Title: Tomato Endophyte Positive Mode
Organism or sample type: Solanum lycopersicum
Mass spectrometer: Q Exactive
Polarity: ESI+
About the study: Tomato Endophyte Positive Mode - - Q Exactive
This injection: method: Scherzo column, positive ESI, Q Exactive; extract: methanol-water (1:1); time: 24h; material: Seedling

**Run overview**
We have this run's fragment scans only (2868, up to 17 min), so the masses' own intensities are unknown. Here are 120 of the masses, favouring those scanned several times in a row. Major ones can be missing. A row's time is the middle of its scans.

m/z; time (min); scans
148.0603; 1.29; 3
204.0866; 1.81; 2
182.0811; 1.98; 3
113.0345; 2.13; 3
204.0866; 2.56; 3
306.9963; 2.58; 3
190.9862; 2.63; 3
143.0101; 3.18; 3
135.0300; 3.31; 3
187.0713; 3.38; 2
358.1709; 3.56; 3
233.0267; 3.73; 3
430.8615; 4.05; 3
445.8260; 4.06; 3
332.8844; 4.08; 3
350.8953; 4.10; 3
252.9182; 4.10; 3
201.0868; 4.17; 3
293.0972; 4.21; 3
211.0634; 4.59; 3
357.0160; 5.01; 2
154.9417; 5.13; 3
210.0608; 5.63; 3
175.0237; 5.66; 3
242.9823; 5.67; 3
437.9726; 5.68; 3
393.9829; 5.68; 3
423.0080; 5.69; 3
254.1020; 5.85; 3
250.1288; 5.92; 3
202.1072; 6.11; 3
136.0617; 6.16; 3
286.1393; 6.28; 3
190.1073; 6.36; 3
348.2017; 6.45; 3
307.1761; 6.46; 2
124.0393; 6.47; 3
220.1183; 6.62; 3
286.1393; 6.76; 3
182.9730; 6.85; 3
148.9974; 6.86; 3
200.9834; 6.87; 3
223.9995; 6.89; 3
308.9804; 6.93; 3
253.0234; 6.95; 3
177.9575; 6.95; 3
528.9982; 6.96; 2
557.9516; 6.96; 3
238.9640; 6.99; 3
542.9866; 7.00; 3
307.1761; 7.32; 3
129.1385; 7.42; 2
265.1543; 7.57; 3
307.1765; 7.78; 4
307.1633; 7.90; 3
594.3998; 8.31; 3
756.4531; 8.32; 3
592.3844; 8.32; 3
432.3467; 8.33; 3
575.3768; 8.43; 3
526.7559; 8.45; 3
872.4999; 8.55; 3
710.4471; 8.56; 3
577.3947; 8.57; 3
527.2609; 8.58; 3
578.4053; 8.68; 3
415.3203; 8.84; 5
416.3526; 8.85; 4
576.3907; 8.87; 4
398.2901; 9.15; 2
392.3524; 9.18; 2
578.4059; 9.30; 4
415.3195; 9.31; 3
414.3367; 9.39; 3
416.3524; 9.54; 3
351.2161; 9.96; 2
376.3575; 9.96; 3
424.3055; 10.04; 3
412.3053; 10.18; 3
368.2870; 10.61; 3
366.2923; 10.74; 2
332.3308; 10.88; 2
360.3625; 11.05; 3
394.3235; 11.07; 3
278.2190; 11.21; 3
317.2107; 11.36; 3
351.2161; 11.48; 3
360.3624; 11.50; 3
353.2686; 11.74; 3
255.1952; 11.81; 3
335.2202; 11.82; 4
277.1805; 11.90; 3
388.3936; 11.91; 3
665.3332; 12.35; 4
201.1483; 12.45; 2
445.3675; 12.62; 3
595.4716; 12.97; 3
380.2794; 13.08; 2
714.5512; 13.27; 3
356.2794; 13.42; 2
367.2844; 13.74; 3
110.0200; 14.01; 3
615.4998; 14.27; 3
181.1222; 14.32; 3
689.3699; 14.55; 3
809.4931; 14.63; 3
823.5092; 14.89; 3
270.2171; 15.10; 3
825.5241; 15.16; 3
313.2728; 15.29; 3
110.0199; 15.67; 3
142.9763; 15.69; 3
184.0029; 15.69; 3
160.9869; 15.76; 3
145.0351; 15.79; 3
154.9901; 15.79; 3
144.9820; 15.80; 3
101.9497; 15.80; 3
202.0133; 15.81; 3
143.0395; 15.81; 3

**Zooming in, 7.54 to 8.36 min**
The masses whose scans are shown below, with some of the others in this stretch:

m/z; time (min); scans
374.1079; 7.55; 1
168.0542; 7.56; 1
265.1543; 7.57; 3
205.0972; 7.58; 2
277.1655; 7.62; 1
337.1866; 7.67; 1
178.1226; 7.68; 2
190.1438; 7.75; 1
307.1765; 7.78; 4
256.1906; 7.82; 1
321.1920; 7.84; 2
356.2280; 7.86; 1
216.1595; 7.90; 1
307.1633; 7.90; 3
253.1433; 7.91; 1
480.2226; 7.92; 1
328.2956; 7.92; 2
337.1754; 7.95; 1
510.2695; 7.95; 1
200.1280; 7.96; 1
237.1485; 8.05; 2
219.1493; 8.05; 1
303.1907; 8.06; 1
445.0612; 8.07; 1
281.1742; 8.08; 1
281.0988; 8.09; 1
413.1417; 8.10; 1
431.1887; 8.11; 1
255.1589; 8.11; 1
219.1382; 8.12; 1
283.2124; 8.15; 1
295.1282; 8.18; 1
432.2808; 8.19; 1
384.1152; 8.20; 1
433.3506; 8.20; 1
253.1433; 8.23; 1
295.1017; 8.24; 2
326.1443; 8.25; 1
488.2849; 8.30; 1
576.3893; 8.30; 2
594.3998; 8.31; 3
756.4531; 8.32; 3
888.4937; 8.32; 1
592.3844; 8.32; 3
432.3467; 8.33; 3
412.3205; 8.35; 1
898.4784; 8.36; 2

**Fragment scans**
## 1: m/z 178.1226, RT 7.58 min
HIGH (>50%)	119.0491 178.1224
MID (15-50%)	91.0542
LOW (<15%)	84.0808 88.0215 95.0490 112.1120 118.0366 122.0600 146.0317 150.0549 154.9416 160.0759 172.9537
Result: Composition C11H16NO+; not identified further.
Possible structures for C11H16NO [M]+ (probability): [(E)-2-(4-hydroxyphenyl)ethenyl]-trimethylazanium, C[N+](C)(C)C=Cc1ccc(O)cc1: 0.12; trimethyl(phenacyl)azanium, C[N+](C)(C)CC(=O)c1ccccc1: 0.10; trimethyl-(4-methylbenzoyl)azanium, Cc1ccc(C(=O)[N+](C)(C)C)cc1: 0.06; (2-formylphenyl)methyl-trimethylazanium, C[N+](C)(C)Cc1ccccc1C=O: 0.05; other: 0.67
Peak assignments: 178.1224 = C11H16NO+ (precursor); 119.0491 = C8H7O+ (C3H9N lost); 91.0542 = C7H7+ (C4H9NO lost)

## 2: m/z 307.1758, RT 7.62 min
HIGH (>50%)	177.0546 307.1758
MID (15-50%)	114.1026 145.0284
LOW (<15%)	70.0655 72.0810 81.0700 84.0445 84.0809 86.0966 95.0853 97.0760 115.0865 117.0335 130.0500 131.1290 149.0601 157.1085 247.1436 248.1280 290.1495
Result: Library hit: Feruloyl agmatine; C15H22N4O3; [M+H]+; COc1cc(C=CC(=O)NCCCCN=C(N)N)ccc1O. Compound class: Phenylpropanoids and polyketides / Cinnamic acids and derivatives.
Peak assignments: 307.1758 = C15H23N4O3+ (precursor); 177.0546 = C10H9O3+ feruloyl acylium; 145.0284 = C9H5O2+; 131.1290 = C5H15N4+ (*NCCCCN=C(N)N); 114.1026 = C5H12N3+ (*CCCCN=C(N)N); 72.0810 = C4H10N+

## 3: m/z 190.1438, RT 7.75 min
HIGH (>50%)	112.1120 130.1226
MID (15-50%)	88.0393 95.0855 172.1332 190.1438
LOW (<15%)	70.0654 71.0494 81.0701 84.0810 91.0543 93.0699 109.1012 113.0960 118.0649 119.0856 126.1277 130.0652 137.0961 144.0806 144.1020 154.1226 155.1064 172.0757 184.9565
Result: C9H20NO3+; most likely C9H19NO3 as [M+H]+. No structure assigned. Likely class: Carboxylic acids and derivatives.
Possible structures for C9H19NO3 [M+H]+ (probability): CCCCCC(O)C(N)CC(=O)O (in silico): 0.19; CCCCC(O)CC(N)CC(=O)O (in silico): 0.03; other: 0.78
Peak assignments: 190.1438 = C9H20NO3+ (precursor); 172.1332 = C9H18NO2+ (H2O lost); 154.1226 = C9H16NO+ (2 H2O lost); 137.0961 = C9H13O+ (2 H2O + NH3 lost); 130.1226 = C7H16NO+ (C2H4O2 lost); 126.1277 = C8H16N+ (CH2O2 + H2O lost); 113.0960 = C7H13O+ (C2H7NO2 lost); 112.1120 = C7H14N+ (C2H6O3 lost); 109.1012 = C8H13+; 95.0855 = C7H11+; 93.0699 = C7H9+; 88.0393 = C3H6NO2+; 71.0494 = C4H7O+; 70.0654 = C4H8N+

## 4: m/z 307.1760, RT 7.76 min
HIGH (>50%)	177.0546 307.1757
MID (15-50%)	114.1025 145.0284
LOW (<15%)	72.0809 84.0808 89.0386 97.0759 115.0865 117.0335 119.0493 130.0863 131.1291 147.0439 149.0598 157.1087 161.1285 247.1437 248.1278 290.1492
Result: Feruloyl agmatine, C15H22N4O3, [M+H]+, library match (level 2). SMILES COc1cc(C=CC(=O)NCCCCN=C(N)N)ccc1O. (Phenylpropanoids and polyketides / Cinnamic acids and derivatives).
Peak assignments: 307.1757 = C15H23N4O3+ (precursor); 177.0546 = C10H9O3+ feruloyl acylium; 145.0284 = C9H5O2+; 131.1291 = C5H15N4+ (*NCCCCN=C(N)N); 114.1025 = C5H12N3+ (*CCCCN=C(N)N); 72.0809 = C4H10N+

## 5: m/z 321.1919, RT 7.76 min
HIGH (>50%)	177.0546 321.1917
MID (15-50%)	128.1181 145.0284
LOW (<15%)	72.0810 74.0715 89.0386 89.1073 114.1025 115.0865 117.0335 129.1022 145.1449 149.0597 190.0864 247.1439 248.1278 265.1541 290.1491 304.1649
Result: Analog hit: Feruloyl agmatine | COc1cc(C=CC(=O)NCCCCN=C(N)N)ccc1O | [M+H]+ | delta +14.0157 | +CH2. (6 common, 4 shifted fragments) Formula C16H24N4O3, [M+H]+. The link is tentative.
Peak assignments: 321.1917 = C16H25N4O3+ (precursor); 304.1649 = C16H22N3O3+ (NH3 lost); 290.1491 = C15H20N3O3+ (CH5N lost); 248.1278 = C14H18NO3+ (C2H7N3 lost); 247.1439 = C14H19N2O2+ (C2H6N2O lost); 177.0546 = C10H9O3+; 149.0597 = C9H9O2+; 145.1449 = C6H17N4+; 145.0284 = C9H5O2+; 129.1022 = C6H13N2O+; 128.1181 = C6H14N3+; 117.0335 = C8H5O+; 115.0865 = C5H11N2O+; 114.1025 = C5H12N3+

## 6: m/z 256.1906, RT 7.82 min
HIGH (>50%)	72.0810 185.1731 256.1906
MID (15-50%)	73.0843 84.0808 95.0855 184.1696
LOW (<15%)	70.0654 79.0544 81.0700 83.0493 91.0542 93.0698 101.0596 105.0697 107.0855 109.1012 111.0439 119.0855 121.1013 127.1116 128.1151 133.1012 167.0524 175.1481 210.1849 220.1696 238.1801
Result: Composition C14H26NO3+; not identified further.
Peak assignments: 256.1906 = C14H26NO3+ (precursor); 238.1801 = C14H24NO2+ (H2O lost); 220.1696 = C14H22NO+ (2 H2O lost); 210.1849 = C13H24NO+ (CH2O2 lost); 184.1696 = C11H22NO+ (C3H4O2 lost); 133.1012 = C10H13+; 127.1116 = C8H15O+; 119.0855 = C9H11+; 109.1012 = C8H13+; 107.0855 = C8H11+; 95.0855 = C7H11+; 93.0698 = C7H9+; 91.0542 = C7H7+; 84.0808 = C5H10N+; 81.0700 = C6H9+; 79.0544 = C6H7+; 72.0810 = C4H10N+

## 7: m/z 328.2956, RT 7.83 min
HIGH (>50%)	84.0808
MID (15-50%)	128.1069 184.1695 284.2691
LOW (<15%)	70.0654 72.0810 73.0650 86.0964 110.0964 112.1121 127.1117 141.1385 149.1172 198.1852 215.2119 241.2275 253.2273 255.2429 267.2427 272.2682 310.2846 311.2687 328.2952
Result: C18H38N3O2+; most likely C18H37N3O2 as [M+H]+. No structure assigned.
Peak assignments: 328.2952 = C18H38N3O2+ (precursor); 311.2687 = C18H35N2O2+ (NH3 lost); 310.2846 = C18H36N3O+ (H2O lost); 284.2691 = C16H34N3O+ (C2H4O lost); 267.2427 = C16H31N2O+ (C2H7NO lost); 255.2429 = C15H31N2O+ (C3H7NO lost); 215.2119 = C12H27N2O+; 184.1695 = C11H22NO+; 141.1385 = C8H17N2+; 128.1069 = C7H14NO+; 127.1117 = C8H15O+; 110.0964 = C7H12N+; 84.0808 = C5H10N+; 72.0810 = C4H10N+; 70.0654 = C4H8N+

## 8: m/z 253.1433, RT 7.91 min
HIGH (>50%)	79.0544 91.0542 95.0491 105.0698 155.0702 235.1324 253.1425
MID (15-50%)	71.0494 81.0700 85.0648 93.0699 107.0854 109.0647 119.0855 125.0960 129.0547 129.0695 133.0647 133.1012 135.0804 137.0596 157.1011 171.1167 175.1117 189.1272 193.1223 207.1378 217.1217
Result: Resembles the [M+H-H2O]+ spectrum of Dihydroartemisinin (CC1CCC2C(C)C(O)OC3OC4(C)CCC1C32OO4, m/z 267.1591); the precursor differs by -CH2. 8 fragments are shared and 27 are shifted. That gives C14H21O4+. The scaffold is a hypothesis.
Peak assignments: 253.1425 = C14H21O4+ (precursor); 235.1324 = C14H19O3+ (H2O lost); 217.1217 = C14H17O2+ (2 H2O lost); 207.1378 = C13H19O2+ (CH2O2 lost); 193.1223 = C12H17O2+ (C2H4O2 lost); 189.1272 = C13H17O+ (CH2O2 + H2O lost); 175.1117 = C12H15O+ (C2H6O3 lost); 171.1167 = C13H15+; 157.1011 = C12H13+; 137.0596 = C8H9O2+; 135.0804 = C9H11O+; 133.1012 = C10H13+; 133.0647 = C9H9O+; 129.0695 = C10H9+; 125.0960 = C8H13O+; 119.0855 = C9H11+; 109.0647 = C7H9O+; 107.0854 = C8H11+; 105.0698 = C8H9+; 95.0491 = C6H7O+; 93.0699 = C7H9+; 91.0542 = C7H7+; 85.0648 = C5H9O+; 81.0700 = C6H9+; 79.0544 = C6H7+; 71.0494 = C4H7O+

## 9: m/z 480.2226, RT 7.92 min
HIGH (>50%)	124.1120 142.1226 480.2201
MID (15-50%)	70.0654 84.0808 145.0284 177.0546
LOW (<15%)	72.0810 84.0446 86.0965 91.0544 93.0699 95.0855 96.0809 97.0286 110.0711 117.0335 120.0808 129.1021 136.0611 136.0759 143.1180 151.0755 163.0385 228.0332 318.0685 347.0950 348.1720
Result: C24H34NO9+; most likely C24H33NO9 as [M+H]+. No structure assigned.
Peak assignments: 480.2201 = C24H34NO9+ (precursor); 177.0546 = C10H9O3+; 151.0755 = C9H11O2+; 145.0284 = C9H5O2+; 142.1226 = C8H16NO+; 136.0611 = C4H10NO4+; 124.1120 = C8H14N+; 120.0808 = C8H10N+; 117.0335 = C8H5O+; 96.0809 = C6H10N+; 86.0965 = C5H12N+; 84.0808 = C5H10N+; 72.0810 = C4H10N+; 70.0654 = C4H8N+

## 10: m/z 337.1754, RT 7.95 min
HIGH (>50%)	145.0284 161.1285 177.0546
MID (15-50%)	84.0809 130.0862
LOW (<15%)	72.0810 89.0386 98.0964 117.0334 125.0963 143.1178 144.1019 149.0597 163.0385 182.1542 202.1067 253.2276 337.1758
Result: C17H25N2O5+; most likely C17H24N2O5 as [M+H]+. No structure assigned.
Possible structures for C17H24N2O5 [M+H]+ (probability): CNC(CCCCNC(=O)C=Cc1ccc(O)c(OC)c1)C(=O)O (in silico): 0.09; CNCCCCC(NC(=O)C=Cc1ccc(O)c(OC)c1)C(=O)O (in silico): 0.06; other: 0.85
Peak assignments: 337.1758 = C17H25N2O5+ (precursor); 177.0546 = C10H9O3+; 161.1285 = C7H17N2O2+; 145.0284 = C9H5O2+; 130.0862 = C6H12NO2+; 117.0334 = C8H5O+; 98.0964 = C6H12N+; 84.0809 = C5H10N+

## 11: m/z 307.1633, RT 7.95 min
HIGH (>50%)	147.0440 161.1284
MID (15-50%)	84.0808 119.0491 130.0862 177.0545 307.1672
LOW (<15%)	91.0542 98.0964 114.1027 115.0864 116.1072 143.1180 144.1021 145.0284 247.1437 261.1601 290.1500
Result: Ion C16H23N2O4+; neutral C16H22N2O4, RDBE 7; structure open.
Peak assignments: 307.1672 = C16H23N2O4+ (precursor); 177.0545 = C10H9O3+; 161.1284 = C7H17N2O2+; 147.0440 = C9H7O2+; 145.0284 = C9H5O2+; 130.0862 = C6H12NO2+; 119.0491 = C8H7O+; 98.0964 = C6H12N+; 84.0808 = C5H10N+

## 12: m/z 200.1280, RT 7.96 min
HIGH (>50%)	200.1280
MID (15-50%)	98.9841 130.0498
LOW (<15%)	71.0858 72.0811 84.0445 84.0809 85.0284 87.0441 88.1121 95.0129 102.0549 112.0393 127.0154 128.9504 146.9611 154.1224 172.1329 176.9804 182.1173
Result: Composition C10H18NO3+; not identified further. This ion alone may not settle the call.
Peak assignments: 200.1280 = C10H18NO3+ (precursor); 182.1173 = C10H16NO2+ (H2O lost); 172.1329 = C9H18NO2+ (CO lost); 130.0498 = C5H8NO3+ (C5H10 lost); 102.0549 = C4H8NO2+ (C6H10O lost); 88.1121 = C5H14N+; 85.0284 = C4H5O2+; 84.0809 = C5H10N+; 84.0445 = C4H6NO+; 71.0858 = C5H11+

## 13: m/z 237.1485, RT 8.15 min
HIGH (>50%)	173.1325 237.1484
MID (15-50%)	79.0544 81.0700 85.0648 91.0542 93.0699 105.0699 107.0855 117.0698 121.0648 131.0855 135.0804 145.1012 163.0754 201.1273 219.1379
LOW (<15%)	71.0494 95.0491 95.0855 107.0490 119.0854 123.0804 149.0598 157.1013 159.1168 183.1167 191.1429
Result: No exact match. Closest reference: 8-[3-oxo-2-[(E)-pent-2-enyl]cyclopenten-1-yl]octanoic acid, CCC=CCC1=C(CCCCCCCC(=O)O)CCC1=O ([M+H]+ 293.2111), shifted by -56.0626 (-C4H8). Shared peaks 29, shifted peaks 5. Ion C14H21O3+, neutral C14H20O3. The formula is firmer than the structure.
Peak assignments: 237.1484 = C14H21O3+ (precursor); 219.1379 = C14H19O2+ (H2O lost); 201.1273 = C14H17O+ (2 H2O lost); 191.1429 = C13H19O+ (CH2O2 lost); 183.1167 = C14H15+ (3 H2O lost); 173.1325 = C13H17+ (CH2O2 + H2O lost); 163.0754 = C10H11O2+ (C4H10O lost); 159.1168 = C12H15+ (C2H6O3 lost); 157.1013 = C12H13+; 145.1012 = C11H13+ (C3H8O3 lost); 135.0804 = C9H11O+; 131.0855 = C10H11+; 123.0804 = C8H11O+; 121.0648 = C8H9O+; 119.0854 = C9H11+; 117.0698 = C9H9+; 107.0855 = C8H11+; 107.0490 = C7H7O+; 105.0699 = C8H9+; 95.0855 = C7H11+; 95.0491 = C6H7O+; 93.0699 = C7H9+; 91.0542 = C7H7+; 81.0700 = C6H9+; 79.0544 = C6H7+

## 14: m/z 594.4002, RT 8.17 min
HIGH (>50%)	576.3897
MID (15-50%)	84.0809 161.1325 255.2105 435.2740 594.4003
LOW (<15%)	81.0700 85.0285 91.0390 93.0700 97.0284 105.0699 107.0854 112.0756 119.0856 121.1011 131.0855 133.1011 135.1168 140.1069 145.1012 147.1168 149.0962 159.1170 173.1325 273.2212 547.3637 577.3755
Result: C33H56NO8+; most likely C33H55NO8 as [M+H]+. No structure assigned. Likely class: Steroids and steroid derivatives.
Possible structures for C33H55NO8 [M+H]+ (probability): CC1CNC2(OC3CC4C5CCC6CC(OC7OC(CO)C(O)C(O)C7O)CCC6(C)C5CCC4(C)C3C2C)C(O)C1 (in silico): 0.12; other: 0.88
Peak assignments: 594.4003 = C33H56NO8+ (precursor); 577.3755 = C33H53O8+ (NH3 lost); 576.3897 = C33H54NO7+ (H2O lost); 435.2740 = C25H39O6+; 273.2212 = C19H29O+; 255.2105 = C19H27+; 173.1325 = C13H17+; 161.1325 = C12H17+; 159.1170 = C12H15+; 149.0962 = C10H13O+; 147.1168 = C11H15+; 145.1012 = C11H13+; 131.0855 = C10H11+; 121.1011 = C9H13+; 107.0854 = C8H11+; 105.0699 = C8H9+; 97.0284 = C5H5O2+; 91.0390 = C3H7O3+; 85.0285 = C4H5O2+; 84.0809 = C5H10N+

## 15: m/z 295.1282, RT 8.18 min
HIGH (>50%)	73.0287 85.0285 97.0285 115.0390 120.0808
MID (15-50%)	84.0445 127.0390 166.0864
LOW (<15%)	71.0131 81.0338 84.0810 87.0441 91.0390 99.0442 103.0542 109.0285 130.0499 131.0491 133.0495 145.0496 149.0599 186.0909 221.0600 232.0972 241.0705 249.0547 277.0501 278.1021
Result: Tentatively Glutamylphenylalanine, NC(CCC(=O)NC(Cc1ccccc1)C(=O)O)C(=O)O (C14H18N2O5, [M+H]+). Likely class: Carboxylic acids and derivatives.
Possible structures for C14H18N2O5 [M+H]+ (probability): Glutamylphenylalanine, NC(CCC(=O)NC(Cc1ccccc1)C(=O)O)C(=O)O: 0.56; NC(=O)CCC(NC(Cc1ccccc1)C(=O)O)C(=O)O: 0.05; other: 0.39
Peak assignments: 232.0972 = C13H14NO3+ (CH5NO2 lost); 186.0909 = C12H12NO+; 166.0864 = C9H12NO2+; 145.0496 = C6H9O4+; 133.0495 = C5H9O4+; 127.0390 = C6H7O3+; 120.0808 = C8H10N+; 115.0390 = C5H7O3+; 109.0285 = C6H5O2+; 97.0285 = C5H5O2+; 87.0441 = C4H7O2+; 85.0285 = C4H5O2+; 84.0445 = C4H6NO+; 73.0287 = C3H5O2+; 71.0131 = C3H3O2+

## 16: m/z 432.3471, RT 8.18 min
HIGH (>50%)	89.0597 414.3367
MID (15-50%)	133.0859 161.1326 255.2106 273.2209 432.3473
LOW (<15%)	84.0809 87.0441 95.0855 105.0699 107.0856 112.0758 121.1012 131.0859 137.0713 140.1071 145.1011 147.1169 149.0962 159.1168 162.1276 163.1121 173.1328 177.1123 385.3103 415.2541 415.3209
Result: C27H46NO3+; most likely C27H45NO3 as [M+H]+. No structure assigned. Likely class: Steroids and steroid derivatives.
Peak assignments: 432.3473 = C27H46NO3+ (precursor); 415.3209 = C27H43O3+ (NH3 lost); 414.3367 = C27H44NO2+ (H2O lost); 273.2209 = C19H29O+; 255.2106 = C19H27+; 161.1326 = C12H17+; 159.1168 = C12H15+; 149.0962 = C10H13O+; 147.1169 = C11H15+; 84.0809 = C5H10N+

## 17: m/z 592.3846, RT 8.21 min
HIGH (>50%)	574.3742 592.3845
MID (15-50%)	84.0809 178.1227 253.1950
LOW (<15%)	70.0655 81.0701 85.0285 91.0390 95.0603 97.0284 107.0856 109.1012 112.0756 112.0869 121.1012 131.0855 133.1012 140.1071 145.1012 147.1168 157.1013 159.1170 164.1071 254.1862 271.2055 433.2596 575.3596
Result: C33H54NO8+; most likely C33H53NO8 as [M+H]+. No structure assigned. Likely class: Steroids and steroid derivatives.
Possible structures for C33H53NO8 [M+H]+ (probability): CC1CNC2(OC3CC4C5CC=C6CC(OC7OC(CO)C(O)C(O)C7O)CCC6(C)C5CCC4(C)C3C2C)C(O)C1 (in silico): 0.15; other: 0.85
Peak assignments: 592.3845 = C33H54NO8+ (precursor); 574.3742 = C33H52NO7+ (H2O lost); 271.2055 = C19H27O+; 253.1950 = C19H25+; 178.1227 = C11H16NO+; 159.1170 = C12H15+; 157.1013 = C12H13+; 147.1168 = C11H15+; 145.1012 = C11H13+; 140.1071 = C8H14NO+; 133.1012 = C10H13+; 131.0855 = C10H11+; 121.1012 = C9H13+; 112.0756 = C6H10NO+; 109.1012 = C8H13+; 107.0856 = C8H11+; 97.0284 = C5H5O2+; 91.0390 = C3H7O3+; 85.0285 = C4H5O2+; 84.0809 = C5H10N+; 81.0701 = C6H9+

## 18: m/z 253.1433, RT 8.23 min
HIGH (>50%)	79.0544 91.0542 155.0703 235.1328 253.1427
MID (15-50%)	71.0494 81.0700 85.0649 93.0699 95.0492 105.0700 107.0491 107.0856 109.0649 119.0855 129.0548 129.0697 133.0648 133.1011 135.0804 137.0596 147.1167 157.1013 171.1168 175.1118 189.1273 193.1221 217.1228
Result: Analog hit: Dihydroartemisinin | CC1CCC2C(C)C(O)OC3OC4(C)CCC1C32OO4 | [M+H-H2O]+ | delta -14.0157 | -CH2. (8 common, 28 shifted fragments) That gives C14H21O4+. The formula is firmer than the structure.
Peak assignments: 253.1427 = C14H21O4+ (precursor); 235.1328 = C14H19O3+ (H2O lost); 217.1228 = C14H17O2+ (2 H2O lost); 193.1221 = C12H17O2+ (C2H4O2 lost); 189.1273 = C13H17O+ (CH2O2 + H2O lost); 175.1118 = C12H15O+ (C2H6O3 lost); 171.1168 = C13H15+; 157.1013 = C12H13+; 147.1167 = C11H15+; 137.0596 = C8H9O2+; 135.0804 = C9H11O+; 133.1011 = C10H13+; 133.0648 = C9H9O+; 129.0697 = C10H9+; 119.0855 = C9H11+; 109.0649 = C7H9O+; 107.0856 = C8H11+; 107.0491 = C7H7O+; 105.0700 = C8H9+; 95.0492 = C6H7O+; 93.0699 = C7H9+; 91.0542 = C7H7+; 85.0649 = C5H9O+; 81.0700 = C6H9+; 79.0544 = C6H7+; 71.0494 = C4H7O+

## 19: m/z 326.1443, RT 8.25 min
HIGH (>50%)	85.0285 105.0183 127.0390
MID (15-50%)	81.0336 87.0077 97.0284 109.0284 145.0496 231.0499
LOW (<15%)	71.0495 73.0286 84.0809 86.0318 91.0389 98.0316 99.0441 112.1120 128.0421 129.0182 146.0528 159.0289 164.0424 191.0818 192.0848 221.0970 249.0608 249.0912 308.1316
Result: C12H24NO9+; most likely C12H20O9 as [M+NH4]+. No structure assigned. Likely class: Organooxygen compounds.
Possible structures for C12H20O9 [M+NH4]+ (probability): CC(C)OC1OC(COC(=O)CC(=O)O)C(O)C(O)C1O (in silico): 0.15; CCCOC1OC(COC(=O)CC(=O)O)C(O)C(O)C1O (in silico): 0.07; other: 0.78
Peak assignments: 249.0608 = C9H13O8+; 231.0499 = C9H11O7+; 159.0289 = C6H7O5+; 145.0496 = C6H9O4+; 127.0390 = C6H7O3+; 109.0284 = C6H5O2+; 105.0183 = C3H5O4+; 99.0441 = C5H7O2+; 97.0284 = C5H5O2+; 87.0077 = C3H3O3+; 85.0285 = C4H5O2+; 81.0336 = C5H5O+; 73.0286 = C3H5O2+

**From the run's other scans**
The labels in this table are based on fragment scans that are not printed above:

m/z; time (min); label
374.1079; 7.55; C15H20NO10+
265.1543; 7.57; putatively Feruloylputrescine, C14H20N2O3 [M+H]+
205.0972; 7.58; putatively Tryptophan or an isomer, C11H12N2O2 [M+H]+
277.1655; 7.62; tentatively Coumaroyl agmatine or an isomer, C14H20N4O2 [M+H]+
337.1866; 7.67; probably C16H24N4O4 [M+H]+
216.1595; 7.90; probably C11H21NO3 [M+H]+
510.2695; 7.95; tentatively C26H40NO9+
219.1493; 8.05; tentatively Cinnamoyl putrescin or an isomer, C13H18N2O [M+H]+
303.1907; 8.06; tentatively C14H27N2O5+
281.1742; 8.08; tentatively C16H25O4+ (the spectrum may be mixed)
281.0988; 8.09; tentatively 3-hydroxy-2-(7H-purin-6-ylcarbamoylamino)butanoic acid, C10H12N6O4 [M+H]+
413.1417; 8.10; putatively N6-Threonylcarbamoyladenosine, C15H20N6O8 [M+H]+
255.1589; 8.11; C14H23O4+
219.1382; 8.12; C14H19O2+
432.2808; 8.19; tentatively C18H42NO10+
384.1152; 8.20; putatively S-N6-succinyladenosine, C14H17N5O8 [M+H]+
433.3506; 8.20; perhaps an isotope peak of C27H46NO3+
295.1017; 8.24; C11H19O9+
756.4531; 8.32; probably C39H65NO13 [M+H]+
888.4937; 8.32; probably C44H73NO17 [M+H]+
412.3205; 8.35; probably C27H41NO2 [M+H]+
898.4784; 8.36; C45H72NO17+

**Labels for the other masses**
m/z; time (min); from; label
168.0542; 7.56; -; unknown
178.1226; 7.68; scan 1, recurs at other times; C11H16NO+ (perhaps background, or a peak's tail)
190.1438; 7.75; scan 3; probably C9H19NO3 [M+H]+
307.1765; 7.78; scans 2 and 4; putatively Feruloyl agmatine, C15H22N4O3 [M+H]+
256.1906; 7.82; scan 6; C14H26NO3+
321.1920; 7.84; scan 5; probably C16H24N4O3 [M+H]+
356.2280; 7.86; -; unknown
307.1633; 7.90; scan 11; C16H23N2O4+
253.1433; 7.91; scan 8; C14H21O4+
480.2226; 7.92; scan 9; probably C24H33NO9 [M+H]+
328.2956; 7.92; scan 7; probably C18H37N3O2 [M+H]+
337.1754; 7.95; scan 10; probably C17H24N2O5 [M+H]+
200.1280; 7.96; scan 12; probably C10H18NO3+
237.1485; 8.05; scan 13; probably C14H20O3 [M+H]+
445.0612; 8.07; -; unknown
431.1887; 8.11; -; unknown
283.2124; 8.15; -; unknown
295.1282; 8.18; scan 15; tentatively Glutamylphenylalanine, C14H18N2O5 [M+H]+
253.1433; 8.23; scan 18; C14H21O4+
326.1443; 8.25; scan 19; probably C12H20O9 [M+NH4]+
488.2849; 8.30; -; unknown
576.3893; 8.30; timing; probably [M+H-H2O]+ of the molecule that gives 594.3998 (C33H55NO8)
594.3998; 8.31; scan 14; probably C33H55NO8 [M+H]+
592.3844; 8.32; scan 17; probably C33H53NO8 [M+H]+
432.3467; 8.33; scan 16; probably C27H45NO3 [M+H]+

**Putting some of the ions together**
- At 8.31 min, 2 masses probably come from one molecule, C33H55NO8: 594.3998 [M+H]+ and 576.3893 [M+H-H2O]+.